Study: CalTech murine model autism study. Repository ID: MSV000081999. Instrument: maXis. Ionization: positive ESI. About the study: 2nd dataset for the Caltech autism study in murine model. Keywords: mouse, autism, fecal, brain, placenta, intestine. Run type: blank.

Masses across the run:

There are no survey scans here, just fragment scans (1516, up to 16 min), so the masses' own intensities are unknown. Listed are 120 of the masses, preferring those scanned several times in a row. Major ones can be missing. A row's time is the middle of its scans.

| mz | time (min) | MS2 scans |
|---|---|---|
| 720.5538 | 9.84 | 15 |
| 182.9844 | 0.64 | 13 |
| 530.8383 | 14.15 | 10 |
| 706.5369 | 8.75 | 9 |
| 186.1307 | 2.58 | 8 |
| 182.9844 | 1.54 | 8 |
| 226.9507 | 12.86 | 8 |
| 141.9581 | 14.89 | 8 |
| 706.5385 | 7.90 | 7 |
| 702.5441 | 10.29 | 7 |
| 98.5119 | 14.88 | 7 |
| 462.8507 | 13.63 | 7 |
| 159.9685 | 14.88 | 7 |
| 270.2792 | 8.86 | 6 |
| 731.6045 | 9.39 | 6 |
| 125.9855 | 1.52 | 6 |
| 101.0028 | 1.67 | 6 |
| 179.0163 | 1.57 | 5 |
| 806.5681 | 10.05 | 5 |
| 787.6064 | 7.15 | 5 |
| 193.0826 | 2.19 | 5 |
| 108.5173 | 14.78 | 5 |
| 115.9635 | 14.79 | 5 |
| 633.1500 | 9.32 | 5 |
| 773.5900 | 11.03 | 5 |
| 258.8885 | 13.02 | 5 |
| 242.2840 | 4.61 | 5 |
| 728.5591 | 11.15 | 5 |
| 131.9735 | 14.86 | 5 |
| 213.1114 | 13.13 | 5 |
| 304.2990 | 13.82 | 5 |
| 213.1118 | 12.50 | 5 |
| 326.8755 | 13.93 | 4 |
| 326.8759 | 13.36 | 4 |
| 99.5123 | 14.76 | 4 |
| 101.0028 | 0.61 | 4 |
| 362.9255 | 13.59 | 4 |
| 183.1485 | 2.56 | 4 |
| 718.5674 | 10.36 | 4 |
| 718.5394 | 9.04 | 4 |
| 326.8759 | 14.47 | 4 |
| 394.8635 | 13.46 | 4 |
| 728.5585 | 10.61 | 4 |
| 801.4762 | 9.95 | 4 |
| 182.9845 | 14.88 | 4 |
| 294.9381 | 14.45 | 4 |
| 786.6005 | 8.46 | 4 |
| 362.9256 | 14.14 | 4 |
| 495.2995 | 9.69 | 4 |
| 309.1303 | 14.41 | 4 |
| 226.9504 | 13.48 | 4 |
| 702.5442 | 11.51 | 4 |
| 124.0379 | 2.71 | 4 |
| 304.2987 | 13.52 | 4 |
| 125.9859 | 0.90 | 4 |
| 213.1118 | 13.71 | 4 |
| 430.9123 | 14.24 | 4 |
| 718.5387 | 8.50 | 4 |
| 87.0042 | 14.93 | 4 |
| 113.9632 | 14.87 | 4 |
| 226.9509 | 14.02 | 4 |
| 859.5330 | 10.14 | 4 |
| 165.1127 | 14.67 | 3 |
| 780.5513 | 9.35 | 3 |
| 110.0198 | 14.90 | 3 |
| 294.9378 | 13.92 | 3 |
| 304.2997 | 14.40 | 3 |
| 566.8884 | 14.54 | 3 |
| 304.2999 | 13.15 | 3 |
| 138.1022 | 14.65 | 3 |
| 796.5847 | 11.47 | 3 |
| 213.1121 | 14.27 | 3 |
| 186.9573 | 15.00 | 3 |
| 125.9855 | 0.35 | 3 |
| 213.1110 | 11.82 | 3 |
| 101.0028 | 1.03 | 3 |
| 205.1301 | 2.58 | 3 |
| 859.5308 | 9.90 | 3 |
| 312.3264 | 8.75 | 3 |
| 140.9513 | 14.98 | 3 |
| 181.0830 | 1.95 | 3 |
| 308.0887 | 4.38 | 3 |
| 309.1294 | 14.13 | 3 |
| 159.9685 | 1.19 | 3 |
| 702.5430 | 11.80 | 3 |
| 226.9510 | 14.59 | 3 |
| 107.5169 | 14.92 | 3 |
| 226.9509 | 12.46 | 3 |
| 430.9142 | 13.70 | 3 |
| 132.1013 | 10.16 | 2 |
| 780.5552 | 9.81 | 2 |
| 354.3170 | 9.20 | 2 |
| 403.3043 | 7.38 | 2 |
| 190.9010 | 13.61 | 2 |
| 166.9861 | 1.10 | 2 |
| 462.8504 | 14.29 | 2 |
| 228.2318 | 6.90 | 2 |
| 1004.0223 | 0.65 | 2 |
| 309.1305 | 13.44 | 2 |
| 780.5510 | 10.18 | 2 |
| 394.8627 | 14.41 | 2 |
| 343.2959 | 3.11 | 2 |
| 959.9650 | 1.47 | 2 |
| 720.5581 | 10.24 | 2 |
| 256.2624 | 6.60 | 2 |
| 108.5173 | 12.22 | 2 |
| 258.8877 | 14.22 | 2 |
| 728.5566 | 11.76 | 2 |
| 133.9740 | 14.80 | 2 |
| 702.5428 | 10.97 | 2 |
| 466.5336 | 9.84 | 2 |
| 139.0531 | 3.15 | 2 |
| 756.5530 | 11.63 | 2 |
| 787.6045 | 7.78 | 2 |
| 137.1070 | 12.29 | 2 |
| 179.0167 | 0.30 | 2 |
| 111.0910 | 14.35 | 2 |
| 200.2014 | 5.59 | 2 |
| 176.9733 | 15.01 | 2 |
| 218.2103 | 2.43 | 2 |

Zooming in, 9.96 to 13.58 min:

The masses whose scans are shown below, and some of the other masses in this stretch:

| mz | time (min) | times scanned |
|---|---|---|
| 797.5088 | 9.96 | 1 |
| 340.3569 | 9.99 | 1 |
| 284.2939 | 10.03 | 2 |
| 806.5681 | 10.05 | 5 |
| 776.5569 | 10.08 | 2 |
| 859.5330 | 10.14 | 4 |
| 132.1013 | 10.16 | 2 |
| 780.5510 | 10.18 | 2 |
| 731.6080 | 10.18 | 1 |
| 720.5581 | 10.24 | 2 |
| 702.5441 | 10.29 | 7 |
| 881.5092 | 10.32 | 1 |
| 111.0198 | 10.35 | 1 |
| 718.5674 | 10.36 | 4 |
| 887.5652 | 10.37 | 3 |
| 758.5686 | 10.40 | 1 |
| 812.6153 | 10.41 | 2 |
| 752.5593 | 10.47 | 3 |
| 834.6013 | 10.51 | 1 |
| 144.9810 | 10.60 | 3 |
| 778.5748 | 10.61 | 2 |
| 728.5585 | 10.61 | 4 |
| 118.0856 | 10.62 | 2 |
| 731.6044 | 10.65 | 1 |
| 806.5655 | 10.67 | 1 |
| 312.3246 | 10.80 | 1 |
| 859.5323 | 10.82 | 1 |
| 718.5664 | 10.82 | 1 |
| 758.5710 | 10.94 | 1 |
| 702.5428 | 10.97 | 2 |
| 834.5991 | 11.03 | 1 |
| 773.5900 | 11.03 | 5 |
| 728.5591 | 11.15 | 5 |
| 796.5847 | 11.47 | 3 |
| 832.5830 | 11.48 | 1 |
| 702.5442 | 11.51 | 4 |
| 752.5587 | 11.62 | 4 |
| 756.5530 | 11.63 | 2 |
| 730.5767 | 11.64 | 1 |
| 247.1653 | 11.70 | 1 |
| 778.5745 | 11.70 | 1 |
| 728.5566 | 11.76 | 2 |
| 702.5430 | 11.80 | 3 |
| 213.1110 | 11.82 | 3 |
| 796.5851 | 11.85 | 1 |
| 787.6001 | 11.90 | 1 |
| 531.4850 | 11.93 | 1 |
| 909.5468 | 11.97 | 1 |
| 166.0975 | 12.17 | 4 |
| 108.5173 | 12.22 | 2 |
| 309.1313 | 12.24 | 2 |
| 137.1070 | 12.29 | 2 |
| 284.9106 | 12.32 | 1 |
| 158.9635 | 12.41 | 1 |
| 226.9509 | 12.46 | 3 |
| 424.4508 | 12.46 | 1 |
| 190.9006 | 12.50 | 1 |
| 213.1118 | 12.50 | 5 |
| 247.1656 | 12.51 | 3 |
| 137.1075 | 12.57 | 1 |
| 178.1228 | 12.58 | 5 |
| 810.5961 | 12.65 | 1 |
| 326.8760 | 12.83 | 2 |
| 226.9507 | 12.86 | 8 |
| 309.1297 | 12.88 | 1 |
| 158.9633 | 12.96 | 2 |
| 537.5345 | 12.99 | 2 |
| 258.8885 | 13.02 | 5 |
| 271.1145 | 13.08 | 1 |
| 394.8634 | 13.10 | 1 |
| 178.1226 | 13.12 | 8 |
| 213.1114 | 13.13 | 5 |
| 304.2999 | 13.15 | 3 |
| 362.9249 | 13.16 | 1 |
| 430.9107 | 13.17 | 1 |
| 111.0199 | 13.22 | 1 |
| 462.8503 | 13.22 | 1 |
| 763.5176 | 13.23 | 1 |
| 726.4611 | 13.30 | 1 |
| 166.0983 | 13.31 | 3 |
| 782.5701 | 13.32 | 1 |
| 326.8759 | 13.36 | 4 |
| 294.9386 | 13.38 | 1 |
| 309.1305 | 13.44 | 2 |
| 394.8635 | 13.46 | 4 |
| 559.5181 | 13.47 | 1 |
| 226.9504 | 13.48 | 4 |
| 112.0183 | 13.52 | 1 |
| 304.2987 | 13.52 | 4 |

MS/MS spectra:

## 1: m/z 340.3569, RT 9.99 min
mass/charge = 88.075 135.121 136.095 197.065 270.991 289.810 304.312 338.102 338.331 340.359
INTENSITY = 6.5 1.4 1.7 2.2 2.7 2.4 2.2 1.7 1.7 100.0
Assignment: Composition C22H46NO+; not identified further. This scan alone may not settle the call.

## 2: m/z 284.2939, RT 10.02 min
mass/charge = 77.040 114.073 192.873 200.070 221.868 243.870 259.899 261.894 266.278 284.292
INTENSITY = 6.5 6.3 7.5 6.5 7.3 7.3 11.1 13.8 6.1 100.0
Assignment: Tentative composition C18H38NO+. May be an in-source fragment.

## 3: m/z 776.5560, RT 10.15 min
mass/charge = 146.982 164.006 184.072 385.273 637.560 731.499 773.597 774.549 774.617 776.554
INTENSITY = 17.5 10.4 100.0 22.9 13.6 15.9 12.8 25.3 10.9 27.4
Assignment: Tentative composition C45H79NO7P+. Confidence 0.75.
Peaks:
  731.499 C43H72O7P+ (C2H7N lost)
  184.072 C5H15NO4P+

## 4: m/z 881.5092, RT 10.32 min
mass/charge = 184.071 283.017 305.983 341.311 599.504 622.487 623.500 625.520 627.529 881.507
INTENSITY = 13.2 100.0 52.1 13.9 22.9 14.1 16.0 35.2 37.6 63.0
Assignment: Tentatively the lipid PI 36:4 (C45H79O13P, [M+Na]+). This scan alone may not settle the call. Confidence 0.67.

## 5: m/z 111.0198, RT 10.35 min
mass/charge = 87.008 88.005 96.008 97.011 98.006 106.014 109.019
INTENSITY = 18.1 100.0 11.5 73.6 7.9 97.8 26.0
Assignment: No annotation.

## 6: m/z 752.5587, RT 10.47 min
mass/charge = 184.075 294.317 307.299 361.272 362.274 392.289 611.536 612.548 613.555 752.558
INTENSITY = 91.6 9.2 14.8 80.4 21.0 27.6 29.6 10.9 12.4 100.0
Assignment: Tentative composition C43H79NO7P+. Confidence 0.87. Likely class: Glycerophospholipids. This scan alone may not settle the call.
Peaks:
  752.558 C43H79NO7P+ (precursor)
  613.555 C41H73O3+ (C2H6NO4P lost)
  612.548 C37H75NO3P+ (C6H4O4 lost)
  611.536 C41H71O3+ (C2H8NO4P lost)
  392.289 C20H43NO4P+
  361.272 C23H37O3+
  307.299 C21H39O+
  294.317 C20H40N+

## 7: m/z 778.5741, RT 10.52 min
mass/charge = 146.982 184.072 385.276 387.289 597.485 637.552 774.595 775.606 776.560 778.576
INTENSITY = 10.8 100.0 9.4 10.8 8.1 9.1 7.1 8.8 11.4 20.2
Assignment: Tentative composition C45H81NO7P+. Confidence 0.69.
Peaks:
  778.576 C45H81NO7P+ (precursor)
  387.289 C25H39O3+
  184.072 C5H15NO4P+

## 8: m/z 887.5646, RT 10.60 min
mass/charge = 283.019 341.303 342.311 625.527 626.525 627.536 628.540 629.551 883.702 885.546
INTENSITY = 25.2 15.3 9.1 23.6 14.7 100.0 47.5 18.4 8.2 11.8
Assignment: Tentatively the lipid PI 38:4 (C47H83O13P, [M+H]+). This scan alone may not settle the call. Confidence 0.69.
Peaks:
  629.551 C41H73O4+
  627.536 C41H71O4+
  625.527 C38H74O4P+
  341.303 C21H41O3+
  283.019 C8H12O9P+

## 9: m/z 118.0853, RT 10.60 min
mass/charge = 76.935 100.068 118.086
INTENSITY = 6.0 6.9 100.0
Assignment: Composition C5H12NO2+; not identified further. This scan alone may not settle the call.

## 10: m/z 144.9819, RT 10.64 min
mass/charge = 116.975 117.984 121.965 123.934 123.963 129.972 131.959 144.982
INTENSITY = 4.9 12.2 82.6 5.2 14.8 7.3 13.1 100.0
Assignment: Likely inorganic or metal-containing ion. Confidence 0.80.

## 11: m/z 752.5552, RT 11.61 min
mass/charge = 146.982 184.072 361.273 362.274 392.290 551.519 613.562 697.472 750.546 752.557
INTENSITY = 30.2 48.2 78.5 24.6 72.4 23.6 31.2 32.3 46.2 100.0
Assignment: Tentative composition C41H80NNaO7P+. This ion alone may not settle the call. Confidence 0.87.
Peaks:
  752.557 C41H80NNaO7P+ (precursor)
  146.982 C2H5NaO4P+

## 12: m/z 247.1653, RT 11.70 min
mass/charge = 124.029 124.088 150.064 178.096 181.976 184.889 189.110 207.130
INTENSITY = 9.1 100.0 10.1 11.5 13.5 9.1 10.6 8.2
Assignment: Tentative composition C12H19N6+. This scan alone may not settle the call. Confidence 0.90.
Peaks:
  124.088 C6H10N3+ (C6H9N3 lost)

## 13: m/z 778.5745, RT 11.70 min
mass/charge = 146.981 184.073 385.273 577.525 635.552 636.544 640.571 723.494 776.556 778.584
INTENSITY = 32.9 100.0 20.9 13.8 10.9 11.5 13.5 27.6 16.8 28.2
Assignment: Tentative composition C45H81NO7P+. Confidence 0.75.
Peaks:
  636.544 C39H75NO3P+ (C6H6O4 lost)
  635.552 C40H76O3P+ (C5H5NO4 lost)
  184.073 C5H15NO4P+

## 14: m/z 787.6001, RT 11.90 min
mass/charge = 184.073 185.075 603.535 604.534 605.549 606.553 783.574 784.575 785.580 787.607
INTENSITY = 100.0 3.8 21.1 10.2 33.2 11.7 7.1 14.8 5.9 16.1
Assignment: Tentative composition C44H85NO8P+. What was isolated is the M+1 isotope of that ion. Confidence 0.66.

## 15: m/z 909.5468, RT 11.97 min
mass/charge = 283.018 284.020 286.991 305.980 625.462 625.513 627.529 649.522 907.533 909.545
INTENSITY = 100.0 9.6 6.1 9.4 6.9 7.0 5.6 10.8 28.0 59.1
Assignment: Probably PI 38:4, C47H83O13P, as [M+Na]+. Confidence 0.75.
Peaks:
  909.545 C47H83NaO13P+ (precursor)
  286.991 C8H9NaO8P+
  283.018 C6H13NaO9P+

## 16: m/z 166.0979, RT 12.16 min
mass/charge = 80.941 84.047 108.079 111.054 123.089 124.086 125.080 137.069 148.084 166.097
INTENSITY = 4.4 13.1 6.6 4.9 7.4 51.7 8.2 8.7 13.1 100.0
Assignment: C8H12N3O+; most likely C8H11N3O as [M+H]+. No structure assigned. This scan alone may not settle the call. Confidence 0.85.
Peaks:
  166.097 C8H12N3O+ (precursor)
  137.069 C7H9N2O+ (CH3N lost)
  124.086 C6H10N3+ (C2H2O lost)
  111.054 C5H7N2O+ (C3H5N lost)
  108.079 C7H10N+ (CH2N2O lost)

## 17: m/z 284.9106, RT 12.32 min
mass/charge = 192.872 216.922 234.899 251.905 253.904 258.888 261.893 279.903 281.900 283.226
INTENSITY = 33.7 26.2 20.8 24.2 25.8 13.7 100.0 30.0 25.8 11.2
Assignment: Likely inorganic or metal-containing ion. This scan alone may not settle the call. Confidence 0.73.

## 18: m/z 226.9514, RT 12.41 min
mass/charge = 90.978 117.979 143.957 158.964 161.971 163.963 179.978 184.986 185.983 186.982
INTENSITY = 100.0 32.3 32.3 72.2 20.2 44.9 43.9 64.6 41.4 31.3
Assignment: Likely salt cluster ion. This scan alone may not settle the call. Confidence 0.77.

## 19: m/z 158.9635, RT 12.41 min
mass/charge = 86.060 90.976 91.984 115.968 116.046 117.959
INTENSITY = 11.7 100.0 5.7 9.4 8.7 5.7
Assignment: Likely salt cluster ion. Confidence 0.80.

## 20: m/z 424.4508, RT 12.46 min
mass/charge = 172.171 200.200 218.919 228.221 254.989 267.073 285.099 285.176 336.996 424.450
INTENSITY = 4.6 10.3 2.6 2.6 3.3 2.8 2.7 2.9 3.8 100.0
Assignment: Tentative composition C28H58NO+.

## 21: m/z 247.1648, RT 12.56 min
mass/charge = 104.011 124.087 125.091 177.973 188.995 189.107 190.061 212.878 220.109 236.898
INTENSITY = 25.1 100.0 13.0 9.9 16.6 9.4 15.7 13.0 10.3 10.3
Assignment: Tentative composition C11H23N2O4+. Confidence 0.64.

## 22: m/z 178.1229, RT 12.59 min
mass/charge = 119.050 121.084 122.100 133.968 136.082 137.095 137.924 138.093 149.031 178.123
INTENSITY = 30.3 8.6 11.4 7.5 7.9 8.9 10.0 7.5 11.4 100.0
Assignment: Tentative composition C11H16NO+.

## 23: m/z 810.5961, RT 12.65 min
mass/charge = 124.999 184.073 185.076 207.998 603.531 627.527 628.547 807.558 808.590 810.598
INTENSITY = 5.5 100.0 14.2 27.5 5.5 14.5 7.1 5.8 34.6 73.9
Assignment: C46H85NO8P+; most likely C46H84NO8P as [M+H]+. No structure assigned. Confidence 0.82.
Peaks:
  810.598 C46H85NO8P+ (precursor)
  603.531 C39H71O4+
  184.073 C5H15NO4P+
  124.999 C2H6O4P+

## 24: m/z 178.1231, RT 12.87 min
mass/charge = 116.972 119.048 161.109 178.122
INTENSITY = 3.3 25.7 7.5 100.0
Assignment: Composition C11H16NO+; not identified further. Confidence 0.93.
Peaks:
  178.122 C11H16NO+ (precursor)
  119.048 C8H7O+ (C3H9N lost)

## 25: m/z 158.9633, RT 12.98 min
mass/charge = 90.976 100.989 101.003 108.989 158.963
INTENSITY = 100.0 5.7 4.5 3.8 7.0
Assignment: Likely salt cluster ion. This scan alone may not settle the call. Confidence 0.93.

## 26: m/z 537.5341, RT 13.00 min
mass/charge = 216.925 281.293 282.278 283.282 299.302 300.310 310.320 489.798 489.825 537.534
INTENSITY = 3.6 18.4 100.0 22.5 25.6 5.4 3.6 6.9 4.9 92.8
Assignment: Tentatively N-[2-(hexadecanoylamino)ethyl]hexadecanamide, CCCCCCCCCCCCCCCC(=O)NCCNC(=O)CCCCCCCCCCCCCCC or a related isomer (C34H68N2O2, [M+H]+). Confidence 0.67. Likely class: Fatty Acyls. This scan alone may not settle the call.
Peaks:
  537.534 C34H69N2O2+ (precursor)
  282.278 C18H36NO+
  281.293 C18H37N2+

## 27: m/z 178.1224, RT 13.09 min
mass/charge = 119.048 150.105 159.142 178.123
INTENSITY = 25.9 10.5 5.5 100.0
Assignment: Composition C11H16NO+; not identified further. Confidence 0.97.
Peaks:
  178.123 C11H16NO+ (precursor)
  119.048 C8H7O+ (C3H9N lost)

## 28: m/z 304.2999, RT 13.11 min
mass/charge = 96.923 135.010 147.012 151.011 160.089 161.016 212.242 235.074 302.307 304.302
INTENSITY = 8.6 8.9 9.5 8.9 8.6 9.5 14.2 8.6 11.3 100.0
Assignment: Composition C21H38N+; not identified further. This scan alone may not settle the call.

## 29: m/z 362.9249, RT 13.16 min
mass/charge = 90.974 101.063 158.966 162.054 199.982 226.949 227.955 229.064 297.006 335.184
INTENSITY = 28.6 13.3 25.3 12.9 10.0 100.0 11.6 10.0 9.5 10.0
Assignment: Likely salt cluster ion. Confidence 0.80.

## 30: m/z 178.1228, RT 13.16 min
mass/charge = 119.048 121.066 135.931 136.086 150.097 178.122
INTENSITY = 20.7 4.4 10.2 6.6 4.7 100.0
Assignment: Composition C11H16NO+; not identified further. Confidence 0.96.
Peaks:
  178.122 C11H16NO+ (precursor)
  121.066 C8H9O+ (C3H7N lost)
  119.048 C8H7O+ (C3H9N lost)

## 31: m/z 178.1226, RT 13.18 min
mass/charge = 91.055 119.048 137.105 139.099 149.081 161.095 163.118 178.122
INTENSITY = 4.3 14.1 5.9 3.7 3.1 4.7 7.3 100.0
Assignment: C11H16NO+; most likely C11H15NO as [M+H]+. No structure assigned. Confidence 0.96.
Peaks:
  178.122 C11H16NO+ (precursor)
  161.095 C11H13O+ (NH3 lost)
  119.048 C8H7O+ (C3H9N lost)
Structure candidates for C11H15NO [M+H]+, most likely first:
  13% 4-amino-1-(4-methylphenyl)butan-1-one, Cc1ccc(C(=O)CCCN)cc1
  4% (2,2-Dimethyl-2,3-dihydro-1-benzofuran-7-yl)methylamine, CC1(C)Cc2cccc(CN)c2O1
  83% other

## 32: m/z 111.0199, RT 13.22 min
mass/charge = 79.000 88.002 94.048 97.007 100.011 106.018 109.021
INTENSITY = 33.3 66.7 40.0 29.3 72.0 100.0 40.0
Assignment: Tentative composition C2H8O3P+. This scan alone may not settle the call.

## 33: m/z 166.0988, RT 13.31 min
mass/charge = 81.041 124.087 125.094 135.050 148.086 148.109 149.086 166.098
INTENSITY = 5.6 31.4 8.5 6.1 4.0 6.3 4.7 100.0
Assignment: C8H12N3O+; most likely C8H11N3O as [M+H]+. No structure assigned. Confidence 0.93.
Peaks:
  166.098 C8H12N3O+ (precursor)
  148.086 C8H10N3+ (H2O lost)
  124.087 C6H10N3+ (C2H2O lost)
Structure candidates for C8H11N3O [M+H]+, most likely first:
  5% N-(4,6-dimethylpyrimidin-2-yl)acetamide, CC(=O)Nc1nc(C)cc(C)n1
  5% N-(2,5-dimethylpyrimidin-4-yl)acetamide, CC(=O)Nc1nc(C)ncc1C (in silico)
  90% other

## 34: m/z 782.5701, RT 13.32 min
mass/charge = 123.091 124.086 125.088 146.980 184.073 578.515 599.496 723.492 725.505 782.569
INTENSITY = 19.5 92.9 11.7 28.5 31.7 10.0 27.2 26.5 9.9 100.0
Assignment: Tentative composition C44H81NO8P+.

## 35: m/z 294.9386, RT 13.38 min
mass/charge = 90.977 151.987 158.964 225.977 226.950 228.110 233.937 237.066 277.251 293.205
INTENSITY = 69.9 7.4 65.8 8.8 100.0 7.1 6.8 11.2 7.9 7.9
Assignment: Likely salt cluster ion. Confidence 0.97.

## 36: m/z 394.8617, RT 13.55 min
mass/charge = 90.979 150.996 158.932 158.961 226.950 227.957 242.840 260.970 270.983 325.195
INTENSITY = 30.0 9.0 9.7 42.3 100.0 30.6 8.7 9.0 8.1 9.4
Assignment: Likely inorganic or metal-containing ion. This scan alone may not settle the call. Confidence 0.52.

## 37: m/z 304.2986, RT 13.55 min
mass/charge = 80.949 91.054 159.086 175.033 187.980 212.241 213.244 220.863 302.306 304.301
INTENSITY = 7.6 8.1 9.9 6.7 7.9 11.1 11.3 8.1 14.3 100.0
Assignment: Composition C21H38N+; not identified further. This scan alone may not settle the call.

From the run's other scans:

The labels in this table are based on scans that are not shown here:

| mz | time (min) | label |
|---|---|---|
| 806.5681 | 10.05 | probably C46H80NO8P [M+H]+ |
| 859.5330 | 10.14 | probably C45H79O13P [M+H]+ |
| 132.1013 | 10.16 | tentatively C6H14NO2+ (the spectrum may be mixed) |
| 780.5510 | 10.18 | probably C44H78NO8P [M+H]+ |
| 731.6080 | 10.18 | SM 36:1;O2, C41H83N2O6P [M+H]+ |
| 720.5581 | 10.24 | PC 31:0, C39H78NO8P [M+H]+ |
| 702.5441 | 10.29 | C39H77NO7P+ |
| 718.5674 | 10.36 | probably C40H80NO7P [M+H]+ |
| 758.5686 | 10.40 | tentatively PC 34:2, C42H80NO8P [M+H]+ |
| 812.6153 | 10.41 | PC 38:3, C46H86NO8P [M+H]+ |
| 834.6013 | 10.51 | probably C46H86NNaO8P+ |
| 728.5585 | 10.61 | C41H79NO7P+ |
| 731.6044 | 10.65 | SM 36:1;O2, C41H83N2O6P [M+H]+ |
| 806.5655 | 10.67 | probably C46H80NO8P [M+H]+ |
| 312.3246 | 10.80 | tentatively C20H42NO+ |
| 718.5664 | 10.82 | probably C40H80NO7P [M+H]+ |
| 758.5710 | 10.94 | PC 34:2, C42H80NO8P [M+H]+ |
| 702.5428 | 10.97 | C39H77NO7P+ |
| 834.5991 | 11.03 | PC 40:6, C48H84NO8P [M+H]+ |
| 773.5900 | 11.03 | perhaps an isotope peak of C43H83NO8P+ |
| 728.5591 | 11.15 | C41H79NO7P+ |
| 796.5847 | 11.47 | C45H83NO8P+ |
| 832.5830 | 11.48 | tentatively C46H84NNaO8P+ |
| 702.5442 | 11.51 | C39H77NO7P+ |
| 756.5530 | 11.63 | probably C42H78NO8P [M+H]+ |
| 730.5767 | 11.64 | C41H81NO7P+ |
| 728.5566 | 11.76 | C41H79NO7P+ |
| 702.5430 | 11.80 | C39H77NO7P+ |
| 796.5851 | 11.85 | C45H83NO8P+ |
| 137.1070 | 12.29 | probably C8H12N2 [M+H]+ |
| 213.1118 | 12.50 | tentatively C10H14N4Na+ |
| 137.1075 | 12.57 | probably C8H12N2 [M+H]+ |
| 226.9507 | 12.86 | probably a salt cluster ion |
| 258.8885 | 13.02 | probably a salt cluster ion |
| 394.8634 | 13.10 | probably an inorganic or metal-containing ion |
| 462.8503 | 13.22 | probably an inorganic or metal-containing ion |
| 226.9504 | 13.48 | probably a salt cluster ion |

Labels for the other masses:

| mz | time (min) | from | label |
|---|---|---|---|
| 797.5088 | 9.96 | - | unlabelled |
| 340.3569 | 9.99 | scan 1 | probably C22H46NO+ |
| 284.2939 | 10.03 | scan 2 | tentatively C18H38NO+ |
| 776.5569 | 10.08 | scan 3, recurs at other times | tentatively C45H79NO7P+ (perhaps background, or a peak's tail) |
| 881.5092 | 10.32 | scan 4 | tentatively PI 36:4, C45H79O13P [M+Na]+ |
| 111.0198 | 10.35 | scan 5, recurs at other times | unlabelled (perhaps background, or a peak's tail) |
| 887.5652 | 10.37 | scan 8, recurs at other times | tentatively PI 38:4, C47H83O13P [M+H]+ (perhaps background, or a peak's tail) |
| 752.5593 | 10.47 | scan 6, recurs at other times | tentatively C43H79NO7P+ (perhaps background, or a peak's tail) |
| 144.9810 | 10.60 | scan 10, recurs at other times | probably an inorganic or metal-containing ion (perhaps background, or a peak's tail) |
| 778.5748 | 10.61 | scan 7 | tentatively C45H81NO7P+ |
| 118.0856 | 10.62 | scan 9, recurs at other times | probably C5H12NO2+ (perhaps background, or a peak's tail) |
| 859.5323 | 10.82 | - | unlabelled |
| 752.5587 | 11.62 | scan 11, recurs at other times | tentatively C41H80NNaO7P+ (perhaps background, or a peak's tail) |
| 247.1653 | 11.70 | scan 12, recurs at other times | tentatively C12H19N6+ (perhaps background, or a peak's tail) |
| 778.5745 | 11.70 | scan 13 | tentatively C45H81NO7P+ |
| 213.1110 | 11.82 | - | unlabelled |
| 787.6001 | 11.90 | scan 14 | perhaps an isotope peak of C44H85NO8P+ |
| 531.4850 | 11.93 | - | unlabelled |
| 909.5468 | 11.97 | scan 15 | likely PI 38:4, C47H83O13P [M+Na]+ |
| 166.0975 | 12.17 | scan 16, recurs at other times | probably C8H11N3O [M+H]+ (perhaps background, or a peak's tail) |
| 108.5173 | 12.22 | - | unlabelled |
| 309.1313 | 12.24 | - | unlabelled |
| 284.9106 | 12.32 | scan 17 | probably an inorganic or metal-containing ion |
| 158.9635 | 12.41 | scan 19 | probably a salt cluster ion |
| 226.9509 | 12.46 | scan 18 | probably a salt cluster ion |
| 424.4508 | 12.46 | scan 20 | tentatively C28H58NO+ |
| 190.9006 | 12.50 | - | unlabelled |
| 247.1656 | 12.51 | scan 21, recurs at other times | tentatively C11H23N2O4+ (perhaps background, or a peak's tail) |
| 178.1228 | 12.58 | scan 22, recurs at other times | tentatively C11H16NO+ (perhaps background, or a peak's tail) |
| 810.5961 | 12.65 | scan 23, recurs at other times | probably C46H84NO8P [M+H]+ (perhaps background, or a peak's tail) |
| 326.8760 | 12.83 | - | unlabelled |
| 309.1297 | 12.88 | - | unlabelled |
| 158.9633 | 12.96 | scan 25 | probably a salt cluster ion |
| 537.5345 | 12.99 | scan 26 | tentatively N-[2-(hexadecanoylamino)ethyl]hexadecanamide or an isomer, C34H68N2O2 [M+H]+, usually a lab contaminant |
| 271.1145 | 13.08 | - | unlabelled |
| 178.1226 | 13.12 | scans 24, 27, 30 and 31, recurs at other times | probably C11H15NO [M+H]+ (perhaps background, or a peak's tail) |
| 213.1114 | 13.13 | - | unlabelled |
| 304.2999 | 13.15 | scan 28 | probably C21H38N+ |
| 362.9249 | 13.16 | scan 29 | probably a salt cluster ion |
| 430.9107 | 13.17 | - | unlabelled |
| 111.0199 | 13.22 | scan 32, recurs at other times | tentatively C2H8O3P+ (perhaps background, or a peak's tail) |
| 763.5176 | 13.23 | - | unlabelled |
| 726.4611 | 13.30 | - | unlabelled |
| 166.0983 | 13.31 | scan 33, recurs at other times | probably C8H11N3O [M+H]+ (perhaps background, or a peak's tail) |
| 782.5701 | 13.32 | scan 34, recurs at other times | tentatively C44H81NO8P+ (perhaps background, or a peak's tail) |
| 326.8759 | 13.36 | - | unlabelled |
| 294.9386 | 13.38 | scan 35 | probably a salt cluster ion |
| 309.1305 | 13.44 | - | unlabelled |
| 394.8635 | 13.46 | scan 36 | probably an inorganic or metal-containing ion |
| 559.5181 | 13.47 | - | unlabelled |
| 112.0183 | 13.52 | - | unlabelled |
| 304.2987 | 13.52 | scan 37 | probably C21H38N+ |